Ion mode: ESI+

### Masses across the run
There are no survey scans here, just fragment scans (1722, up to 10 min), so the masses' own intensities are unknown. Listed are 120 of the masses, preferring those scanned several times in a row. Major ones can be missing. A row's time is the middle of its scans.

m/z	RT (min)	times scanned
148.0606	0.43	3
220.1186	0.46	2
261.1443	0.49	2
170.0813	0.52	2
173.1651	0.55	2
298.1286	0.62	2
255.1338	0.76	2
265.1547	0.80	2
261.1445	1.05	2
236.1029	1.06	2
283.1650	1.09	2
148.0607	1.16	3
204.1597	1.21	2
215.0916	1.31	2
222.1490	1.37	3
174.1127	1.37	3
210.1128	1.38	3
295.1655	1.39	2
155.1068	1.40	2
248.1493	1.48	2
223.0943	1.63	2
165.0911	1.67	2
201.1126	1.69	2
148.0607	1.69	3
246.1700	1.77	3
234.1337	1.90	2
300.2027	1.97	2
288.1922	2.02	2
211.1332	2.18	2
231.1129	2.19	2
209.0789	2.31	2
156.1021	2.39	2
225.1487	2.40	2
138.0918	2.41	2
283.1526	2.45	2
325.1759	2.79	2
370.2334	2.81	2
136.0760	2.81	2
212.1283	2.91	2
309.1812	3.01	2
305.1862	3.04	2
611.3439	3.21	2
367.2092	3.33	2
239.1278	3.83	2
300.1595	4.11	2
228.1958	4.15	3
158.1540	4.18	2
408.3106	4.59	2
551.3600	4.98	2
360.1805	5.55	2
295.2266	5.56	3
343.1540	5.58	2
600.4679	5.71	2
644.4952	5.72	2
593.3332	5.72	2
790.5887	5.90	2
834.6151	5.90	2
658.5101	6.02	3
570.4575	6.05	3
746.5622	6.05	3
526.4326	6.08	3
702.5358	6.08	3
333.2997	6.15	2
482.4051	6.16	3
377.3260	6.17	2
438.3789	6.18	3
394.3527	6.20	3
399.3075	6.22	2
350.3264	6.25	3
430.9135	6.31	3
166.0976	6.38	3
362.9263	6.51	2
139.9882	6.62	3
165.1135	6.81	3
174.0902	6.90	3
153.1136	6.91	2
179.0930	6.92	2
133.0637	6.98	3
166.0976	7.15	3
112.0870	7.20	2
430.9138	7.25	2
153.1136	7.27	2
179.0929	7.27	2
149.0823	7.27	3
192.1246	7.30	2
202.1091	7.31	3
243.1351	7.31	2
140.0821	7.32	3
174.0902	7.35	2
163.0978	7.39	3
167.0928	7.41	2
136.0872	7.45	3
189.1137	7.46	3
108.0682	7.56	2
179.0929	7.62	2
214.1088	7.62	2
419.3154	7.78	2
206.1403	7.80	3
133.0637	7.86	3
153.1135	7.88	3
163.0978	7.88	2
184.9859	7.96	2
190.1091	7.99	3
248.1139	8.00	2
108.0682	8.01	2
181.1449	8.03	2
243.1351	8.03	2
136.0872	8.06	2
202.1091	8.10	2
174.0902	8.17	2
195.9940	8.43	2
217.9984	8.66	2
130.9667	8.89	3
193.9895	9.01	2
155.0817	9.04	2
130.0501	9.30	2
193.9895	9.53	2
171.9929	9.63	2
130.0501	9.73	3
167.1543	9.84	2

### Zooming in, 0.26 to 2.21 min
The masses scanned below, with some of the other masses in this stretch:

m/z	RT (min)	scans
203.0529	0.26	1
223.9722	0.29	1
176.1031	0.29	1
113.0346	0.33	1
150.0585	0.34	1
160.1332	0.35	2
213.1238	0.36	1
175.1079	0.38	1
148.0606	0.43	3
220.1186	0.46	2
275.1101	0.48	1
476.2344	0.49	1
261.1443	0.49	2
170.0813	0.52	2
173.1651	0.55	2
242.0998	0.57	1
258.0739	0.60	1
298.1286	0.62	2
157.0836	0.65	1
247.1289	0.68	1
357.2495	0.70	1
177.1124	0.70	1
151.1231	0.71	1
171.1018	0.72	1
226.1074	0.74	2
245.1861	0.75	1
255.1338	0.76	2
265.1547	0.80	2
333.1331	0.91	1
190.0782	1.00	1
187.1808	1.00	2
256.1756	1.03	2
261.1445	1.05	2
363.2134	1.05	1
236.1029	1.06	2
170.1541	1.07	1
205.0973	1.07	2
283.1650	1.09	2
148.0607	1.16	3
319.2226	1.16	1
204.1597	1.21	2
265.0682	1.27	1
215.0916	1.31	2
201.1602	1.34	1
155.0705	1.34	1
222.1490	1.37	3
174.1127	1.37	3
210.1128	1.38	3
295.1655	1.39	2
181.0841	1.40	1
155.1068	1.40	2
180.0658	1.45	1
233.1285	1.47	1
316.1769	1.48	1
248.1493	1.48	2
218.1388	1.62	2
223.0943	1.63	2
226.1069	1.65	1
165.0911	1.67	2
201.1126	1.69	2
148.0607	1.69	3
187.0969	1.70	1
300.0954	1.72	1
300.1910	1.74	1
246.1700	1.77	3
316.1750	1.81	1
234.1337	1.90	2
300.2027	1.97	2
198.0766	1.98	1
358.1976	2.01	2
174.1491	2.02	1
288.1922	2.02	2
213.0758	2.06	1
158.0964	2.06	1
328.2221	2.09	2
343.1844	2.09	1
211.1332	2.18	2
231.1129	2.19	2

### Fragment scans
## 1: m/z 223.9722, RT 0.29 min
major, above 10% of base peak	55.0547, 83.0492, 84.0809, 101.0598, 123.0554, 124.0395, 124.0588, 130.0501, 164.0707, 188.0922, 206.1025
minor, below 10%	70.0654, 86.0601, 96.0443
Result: No confident formula. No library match.

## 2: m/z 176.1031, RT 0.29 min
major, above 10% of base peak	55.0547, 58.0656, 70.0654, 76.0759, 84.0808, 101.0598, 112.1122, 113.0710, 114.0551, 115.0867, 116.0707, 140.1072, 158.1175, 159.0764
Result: Neutral losses: NH3 to 159.0764. [M+H]+ of C6H13N3O3, probably Citrulline, NC(=O)NCCCC(N)C(=O)O. Class: Carboxylic acids and derivatives.
Ranked candidates for C6H13N3O3 [M+H]+: 0.88 Citrulline, NC(=O)NCCCC(N)C(=O)O | 0.12 none of these

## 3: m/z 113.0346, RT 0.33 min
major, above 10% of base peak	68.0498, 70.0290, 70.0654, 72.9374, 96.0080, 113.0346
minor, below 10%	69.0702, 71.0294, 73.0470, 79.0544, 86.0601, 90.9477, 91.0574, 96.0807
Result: Neutral losses: NH3 to 96.0080, HNCO to 70.0290. [M+H]+ of C4H4N2O2, probably Uracil, O=c1cc[nH]c(=O)[nH]1.

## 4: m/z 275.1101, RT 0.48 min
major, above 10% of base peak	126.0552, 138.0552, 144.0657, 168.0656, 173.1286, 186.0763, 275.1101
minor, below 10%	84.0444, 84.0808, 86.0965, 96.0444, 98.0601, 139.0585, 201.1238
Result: Fragments with one fitting formula: 168.0656 C8H10NO3+, 144.0657 C6H10NO3+, 138.0552 C7H8NO2+, 126.0552 C6H8NO2+, 86.0965 C5H12N+. No confident formula. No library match.

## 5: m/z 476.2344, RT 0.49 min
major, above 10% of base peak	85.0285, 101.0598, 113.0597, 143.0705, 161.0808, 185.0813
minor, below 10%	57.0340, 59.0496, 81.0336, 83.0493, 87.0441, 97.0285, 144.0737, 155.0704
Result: Ion C18H38NO13+, likely [M+NH4]+ of C18H34O13; structure open.

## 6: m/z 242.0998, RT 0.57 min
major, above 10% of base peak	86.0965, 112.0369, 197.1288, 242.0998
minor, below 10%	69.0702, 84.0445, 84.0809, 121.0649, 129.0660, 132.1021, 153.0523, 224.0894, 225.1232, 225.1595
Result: Neutral losses: H2O to 224.0894. Tentatively pantothenic acid, CC(C)(CO)C(O)C(=O)NCCC(=O)O (C9H17NO5, [M+Na]+).
Ranked candidates for C9H17NO5 [M+Na]+: 0.60 pantothenic acid, CC(C)(CO)C(O)C(=O)NCCC(=O)O | 0.40 none of these

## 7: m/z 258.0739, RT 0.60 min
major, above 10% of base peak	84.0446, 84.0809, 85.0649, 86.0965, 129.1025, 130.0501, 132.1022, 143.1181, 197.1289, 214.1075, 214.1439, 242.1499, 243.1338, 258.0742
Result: Comes out with scan 6, and the two masses fit one molecule, C9H17NO5, as [M+Na]+ there and [M+K]+ here. Going by this scan only: Ion formula C12H13NNaO4+; adduct and structure open. This ion alone may not settle the call.

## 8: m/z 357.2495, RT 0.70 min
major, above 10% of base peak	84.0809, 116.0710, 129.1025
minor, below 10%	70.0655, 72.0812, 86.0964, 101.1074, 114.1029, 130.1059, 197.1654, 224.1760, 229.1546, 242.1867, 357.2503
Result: Tentatively Lys-Leu-Pro, CC(C)CC(NC(=O)C(N)CCCCN)C(=O)N1CCCC1C(=O)O or a related isomer (C17H32N4O4, [M+H]+). Class: Carboxylic acids and derivatives.
Ranked candidates for C17H32N4O4 [M+H]+: 0.22 Lys-Leu-Pro, CC(C)CC(NC(=O)C(N)CCCCN)C(=O)N1CCCC1C(=O)O | 0.15 Lys-Ile-Pro, CCC(C)C(NC(=O)C(N)CCCCN)C(=O)N1CCCC1C(=O)O | 0.63 none of these

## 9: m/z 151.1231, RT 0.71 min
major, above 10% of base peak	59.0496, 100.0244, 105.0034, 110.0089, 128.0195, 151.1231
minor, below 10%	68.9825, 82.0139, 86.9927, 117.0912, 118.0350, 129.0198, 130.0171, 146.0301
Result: Tentative composition C9H15N2+. May be an in-source fragment. Some main peaks are unassigned, so the spectrum may be mixed.

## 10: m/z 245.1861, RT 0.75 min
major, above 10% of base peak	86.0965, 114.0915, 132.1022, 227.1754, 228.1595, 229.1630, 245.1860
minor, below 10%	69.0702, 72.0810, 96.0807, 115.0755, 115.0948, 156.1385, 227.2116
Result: Neutral losses: NH3 to 228.1595, H2O to 227.1754. [M+H]+ of C12H24N2O3, probably N-(6-aminohexanoyl)-6-aminohexanoic acid, NCCCCCC(=O)NCCCCCC(=O)O. Class: Fatty Acyls.
Ranked candidates for C12H24N2O3 [M+H]+: 0.71 N-(6-aminohexanoyl)-6-aminohexanoic acid, NCCCCCC(=O)NCCCCCC(=O)O | 0.29 none of these

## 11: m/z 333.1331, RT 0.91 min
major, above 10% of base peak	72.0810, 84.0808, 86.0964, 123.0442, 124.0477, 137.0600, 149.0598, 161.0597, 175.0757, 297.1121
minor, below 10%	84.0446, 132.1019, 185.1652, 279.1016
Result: Neutral losses: 2 H2O to 297.1121. Fragments with one fitting formula: 137.0600 C8H9O2+, 123.0442 C7H7O2+, 86.0964 C5H12N+, 84.0808 C5H10N+, 72.0810 C4H10N+. No confident formula. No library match.

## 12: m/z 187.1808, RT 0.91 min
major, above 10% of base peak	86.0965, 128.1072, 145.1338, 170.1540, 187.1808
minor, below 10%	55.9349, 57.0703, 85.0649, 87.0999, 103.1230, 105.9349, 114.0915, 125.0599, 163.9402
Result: Ion C10H23N2O+, likely [M+H]+ of C10H22N2O; structure open.
Ranked candidates for C10H22N2O [M+H]+: 0.06 C5:0 Cadaverine, CCCCC(=O)NCCCCCN (in silico) | 0.05 N-(5-aminopentyl)-3-methylbutanamide, CC(C)CC(=O)NCCCCCN (in silico) | 0.89 none of these

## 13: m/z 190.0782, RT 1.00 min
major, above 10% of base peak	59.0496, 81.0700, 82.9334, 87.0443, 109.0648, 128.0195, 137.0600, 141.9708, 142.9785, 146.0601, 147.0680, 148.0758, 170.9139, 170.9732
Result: No confident formula. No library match.

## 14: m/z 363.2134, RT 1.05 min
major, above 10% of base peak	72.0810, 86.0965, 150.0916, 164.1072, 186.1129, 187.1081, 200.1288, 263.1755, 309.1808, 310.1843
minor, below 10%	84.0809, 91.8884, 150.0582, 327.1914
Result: Ion C16H31N2O7+, likely [M+H]+ of C16H30N2O7; structure open.

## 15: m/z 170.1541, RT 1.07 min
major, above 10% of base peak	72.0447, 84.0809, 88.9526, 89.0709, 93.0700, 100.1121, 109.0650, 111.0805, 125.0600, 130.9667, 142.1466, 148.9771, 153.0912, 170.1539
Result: Elutes with scan 12, and together they fit one molecule, C10H22N2O, as [M+H]+ there and [M+H-NH3]+ here. So this ion is probably C10H20NO+.

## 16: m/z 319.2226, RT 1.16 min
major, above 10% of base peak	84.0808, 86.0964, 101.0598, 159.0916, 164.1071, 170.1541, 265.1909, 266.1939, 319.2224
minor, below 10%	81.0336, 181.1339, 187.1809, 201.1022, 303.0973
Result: Neutral losses: 3 H2O to 265.1909. Fragments with one fitting formula: 170.1541 C10H20NO+, 101.0598 C5H9O2+, 86.0964 C5H12N+, 84.0808 C5H10N+, 81.0336 C5H5O+. Formula candidates: C15H31N2O5+ 0.35. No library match.

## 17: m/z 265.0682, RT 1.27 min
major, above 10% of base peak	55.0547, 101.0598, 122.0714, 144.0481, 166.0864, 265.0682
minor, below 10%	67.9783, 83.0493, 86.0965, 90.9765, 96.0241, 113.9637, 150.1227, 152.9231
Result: Tentative composition C11H14NaO6+. This ion alone may not settle the call.

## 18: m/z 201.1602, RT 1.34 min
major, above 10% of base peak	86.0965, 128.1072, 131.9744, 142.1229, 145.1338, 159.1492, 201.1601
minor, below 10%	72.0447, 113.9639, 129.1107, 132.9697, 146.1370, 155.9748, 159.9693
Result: Level 2: C10H20N2O2 | [M+H]+ | CCC(=O)NCCCCCNC(C)=O

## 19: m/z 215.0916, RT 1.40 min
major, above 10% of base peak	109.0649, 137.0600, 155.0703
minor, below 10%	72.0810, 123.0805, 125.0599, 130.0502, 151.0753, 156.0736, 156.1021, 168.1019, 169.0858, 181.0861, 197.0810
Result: Ion formula C10H15O5+; adduct and structure open. May be an in-source fragment.

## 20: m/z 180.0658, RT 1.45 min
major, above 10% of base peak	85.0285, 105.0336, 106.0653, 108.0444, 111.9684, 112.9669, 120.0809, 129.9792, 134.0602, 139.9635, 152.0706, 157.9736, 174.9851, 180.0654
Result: Ion formula C9H10NO3+; adduct and structure open.
Ranked candidates: 0.09 2-[2-formyl-5-(hydroxymethyl)pyrrol-1-yl]propanoic acid, CC(C(=O)O)n1c(C=O)ccc1CO as [M+H-H2O]+ (in silico) | 0.08 CC1C(=O)OCc2ccc(C=O)n21 as [M+H]+ | 0.83 none of these

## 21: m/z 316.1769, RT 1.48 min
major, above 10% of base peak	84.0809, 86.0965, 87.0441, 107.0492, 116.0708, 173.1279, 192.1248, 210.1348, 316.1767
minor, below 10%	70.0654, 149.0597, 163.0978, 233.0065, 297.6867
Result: Fragments with one fitting formula: 116.0708 C5H10NO2+, 107.0492 C7H7O+, 87.0441 C4H7O2+, 86.0965 C5H12N+, 84.0809 C5H10N+. Formula candidates: C16H22N5O2+ 0.85. The first would be C16H21N5O2 as [M+H]+. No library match.

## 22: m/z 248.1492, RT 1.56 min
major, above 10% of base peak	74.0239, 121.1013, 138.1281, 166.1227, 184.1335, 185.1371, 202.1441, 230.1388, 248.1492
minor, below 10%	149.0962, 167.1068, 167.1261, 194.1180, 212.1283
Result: Ion C11H22NO5+, likely [M+H]+ of C11H21NO5; structure open. Class: Carboxylic acids and derivatives.
Ranked candidates for C11H21NO5 [M+H]+: 0.06 NC(C(=O)O)C(O)CCCCCCCC(=O)O (in silico) | 0.05 NC(CC(O)CCCCCCC(=O)O)C(=O)O (in silico) | 0.89 none of these

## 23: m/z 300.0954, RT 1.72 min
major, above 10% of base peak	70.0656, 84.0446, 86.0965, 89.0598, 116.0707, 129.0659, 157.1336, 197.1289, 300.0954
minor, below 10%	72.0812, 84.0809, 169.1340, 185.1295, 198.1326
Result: Fragments with one fitting formula: 116.0707 C5H10NO2+, 89.0598 C4H9O2+, 86.0965 C5H12N+, 84.0446 C4H6NO+, 70.0656 C4H8N+. No confident formula. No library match.

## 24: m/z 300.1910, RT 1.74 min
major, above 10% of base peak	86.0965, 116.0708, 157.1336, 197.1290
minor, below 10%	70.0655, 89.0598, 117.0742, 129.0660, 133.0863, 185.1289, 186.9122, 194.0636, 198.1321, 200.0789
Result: Ion C14H26N3O4+, likely [M+H]+ of C14H25N3O4; structure open. Class: Carboxylic acids and derivatives.
Ranked candidates for C14H25N3O4 [M+H]+: 0.11 Ala-Ile-Pro, CCC(C)C(NC(=O)C(C)N)C(=O)N1CCCC1C(=O)O | 0.09 Ala-Leu-Pro, CC(C)CC(NC(=O)C(C)N)C(=O)N1CCCC1C(=O)O | 0.80 none of these

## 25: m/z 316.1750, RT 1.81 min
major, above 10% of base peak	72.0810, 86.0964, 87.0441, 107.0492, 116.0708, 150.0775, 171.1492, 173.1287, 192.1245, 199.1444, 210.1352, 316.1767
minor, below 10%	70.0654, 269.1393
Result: Fragments with one fitting formula: 173.1287 C8H17N2O2+, 171.1492 C9H19N2O+, 150.0775 C6H8N5+, 116.0708 C5H10NO2+, 72.0810 C4H10N+. No confident formula. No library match.

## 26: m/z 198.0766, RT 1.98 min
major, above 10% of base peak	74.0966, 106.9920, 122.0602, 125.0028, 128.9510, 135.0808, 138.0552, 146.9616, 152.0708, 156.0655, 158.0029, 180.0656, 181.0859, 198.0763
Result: Neutral losses: H2O to 180.0656, C2H2O to 156.0655, CH2O2 to 152.0708, C2H4O2 to 138.0552. Ion formula C9H12NO4+; adduct and structure open.

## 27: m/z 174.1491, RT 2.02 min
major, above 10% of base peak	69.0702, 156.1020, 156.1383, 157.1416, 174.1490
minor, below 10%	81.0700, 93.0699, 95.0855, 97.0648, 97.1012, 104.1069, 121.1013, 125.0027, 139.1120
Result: Ion formula C9H20NO2+; adduct and structure open. May be an in-source fragment.

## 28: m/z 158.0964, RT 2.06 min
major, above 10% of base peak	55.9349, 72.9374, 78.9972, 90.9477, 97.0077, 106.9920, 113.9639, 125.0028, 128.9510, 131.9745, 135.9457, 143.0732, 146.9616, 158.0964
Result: Ion formula C11H12N+; adduct and structure open. May be an in-source fragment. Some main peaks are unassigned, so the spectrum may be mixed.

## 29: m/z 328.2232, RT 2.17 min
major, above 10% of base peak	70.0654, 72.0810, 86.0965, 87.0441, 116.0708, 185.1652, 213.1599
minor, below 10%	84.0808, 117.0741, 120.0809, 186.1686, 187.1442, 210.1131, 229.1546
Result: Ion C16H30N3O4+, likely [M+H]+ of C16H29N3O4; structure open. Class: Carboxylic acids and derivatives.
Ranked candidates for C16H29N3O4 [M+H]+: 0.10 Ile-Val-Pro, CCC(C)C(N)C(=O)NC(C(=O)N1CCCC1C(=O)O)C(C)C | 0.08 Val-Ile-Pro, CCC(C)C(NC(=O)C(N)C(C)C)C(=O)N1CCCC1C(=O)O | 0.06 Leu-Val-Pro, CC(C)CC(N)C(=O)NC(C(=O)N1CCCC1C(=O)O)C(C)C | 0.04 Val-Leu-Pro, CC(C)CC(NC(=O)C(N)C(C)C)C(=O)N1CCCC1C(=O)O | 0.72 none of these

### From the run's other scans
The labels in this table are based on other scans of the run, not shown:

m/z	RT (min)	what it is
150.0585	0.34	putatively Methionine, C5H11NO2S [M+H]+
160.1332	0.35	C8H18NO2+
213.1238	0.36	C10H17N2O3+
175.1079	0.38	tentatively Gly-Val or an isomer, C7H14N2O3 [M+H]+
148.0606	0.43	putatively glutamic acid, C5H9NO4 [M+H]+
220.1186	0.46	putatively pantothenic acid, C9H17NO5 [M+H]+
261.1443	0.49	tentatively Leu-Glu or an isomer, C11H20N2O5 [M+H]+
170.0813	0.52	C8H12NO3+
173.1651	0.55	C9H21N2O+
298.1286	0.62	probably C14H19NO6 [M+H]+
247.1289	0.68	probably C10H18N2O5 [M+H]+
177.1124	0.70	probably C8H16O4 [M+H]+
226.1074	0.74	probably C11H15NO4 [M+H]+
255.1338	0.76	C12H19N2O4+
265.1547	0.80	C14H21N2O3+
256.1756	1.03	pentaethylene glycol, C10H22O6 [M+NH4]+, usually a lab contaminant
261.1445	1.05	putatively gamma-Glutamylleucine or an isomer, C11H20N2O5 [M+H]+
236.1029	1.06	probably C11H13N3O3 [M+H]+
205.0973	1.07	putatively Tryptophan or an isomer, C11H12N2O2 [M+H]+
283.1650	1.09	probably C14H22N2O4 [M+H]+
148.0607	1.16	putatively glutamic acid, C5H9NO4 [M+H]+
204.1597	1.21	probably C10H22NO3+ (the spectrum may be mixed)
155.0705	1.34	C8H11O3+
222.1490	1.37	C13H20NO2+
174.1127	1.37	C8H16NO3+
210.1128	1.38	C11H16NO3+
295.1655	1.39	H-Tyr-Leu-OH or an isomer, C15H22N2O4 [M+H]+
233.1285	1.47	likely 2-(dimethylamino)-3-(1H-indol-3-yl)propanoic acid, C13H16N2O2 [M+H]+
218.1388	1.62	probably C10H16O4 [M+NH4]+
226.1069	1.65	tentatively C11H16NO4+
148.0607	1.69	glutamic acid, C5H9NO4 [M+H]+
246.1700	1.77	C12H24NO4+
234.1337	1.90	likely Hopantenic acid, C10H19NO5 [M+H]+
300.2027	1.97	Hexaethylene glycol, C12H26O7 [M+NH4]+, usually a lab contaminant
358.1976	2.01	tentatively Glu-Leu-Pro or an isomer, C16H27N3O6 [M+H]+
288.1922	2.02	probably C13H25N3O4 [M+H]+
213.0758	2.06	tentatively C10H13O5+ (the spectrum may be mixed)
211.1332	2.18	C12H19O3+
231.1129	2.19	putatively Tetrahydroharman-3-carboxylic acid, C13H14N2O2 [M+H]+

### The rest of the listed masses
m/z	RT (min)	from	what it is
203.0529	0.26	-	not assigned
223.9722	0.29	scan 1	not assigned
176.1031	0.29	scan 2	likely Citrulline, C6H13N3O3 [M+H]+
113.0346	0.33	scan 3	likely Uracil, C4H4N2O2 [M+H]+
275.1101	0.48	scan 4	not assigned
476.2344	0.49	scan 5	probably C18H34O13 [M+NH4]+
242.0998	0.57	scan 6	tentatively pantothenic acid, C9H17NO5 [M+Na]+
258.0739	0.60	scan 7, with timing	probably C12H13NNaO4+, though it may just be [M+K]+ of the molecule that gives 242.0998 (tentatively pantothenic acid)
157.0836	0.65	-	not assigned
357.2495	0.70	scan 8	tentatively Lys-Leu-Pro or an isomer, C17H32N4O4 [M+H]+
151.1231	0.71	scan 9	tentatively C9H15N2+ (the spectrum may be mixed)
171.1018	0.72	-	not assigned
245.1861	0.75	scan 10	likely N-(6-aminohexanoyl)-6-aminohexanoic acid, C12H24N2O3 [M+H]+, usually a lab contaminant
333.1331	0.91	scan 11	not assigned
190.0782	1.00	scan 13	not assigned
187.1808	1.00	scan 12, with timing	probably [M+NH4]+ of the molecule that gives 170.1541 (C10H19NO)
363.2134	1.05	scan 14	probably C16H30N2O7 [M+H]+
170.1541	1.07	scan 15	probably C10H19NO [M+H]+
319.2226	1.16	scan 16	not assigned
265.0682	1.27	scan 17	tentatively C11H14NaO6+
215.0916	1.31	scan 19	C10H15O5+
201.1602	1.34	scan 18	putatively CCC(=O)NCCCCCNC(C)=O, C10H20N2O2 [M+H]+
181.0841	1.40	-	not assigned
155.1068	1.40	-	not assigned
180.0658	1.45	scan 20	C9H10NO3+
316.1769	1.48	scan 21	not assigned
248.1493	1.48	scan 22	probably C11H21NO5 [M+H]+
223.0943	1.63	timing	probably [M+Na]+ of the molecule that gives 218.1388 (C10H16O4)
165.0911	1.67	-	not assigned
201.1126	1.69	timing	probably [M+H]+ of the molecule that gives 218.1388 (C10H16O4)
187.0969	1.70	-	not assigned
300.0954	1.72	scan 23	not assigned
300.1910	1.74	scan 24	probably C14H25N3O4 [M+H]+
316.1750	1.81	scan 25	not assigned
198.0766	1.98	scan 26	probably C9H12NO4+
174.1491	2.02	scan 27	C9H20NO2+
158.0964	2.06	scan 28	probably C11H12N+ (the spectrum may be mixed)
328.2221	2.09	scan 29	probably C16H29N3O4 [M+H]+
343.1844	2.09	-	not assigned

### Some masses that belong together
- At 1.07 min, 2 masses probably come from one molecule, C10H19NO: 170.1541 [M+H]+ and 187.1808 [M+NH4]+.
- At 1.62 min, 3 masses probably come from one molecule, C10H16O4: 218.1388 [M+NH4]+, 201.1126 [M+H]+ and 223.0943 [M+Na]+.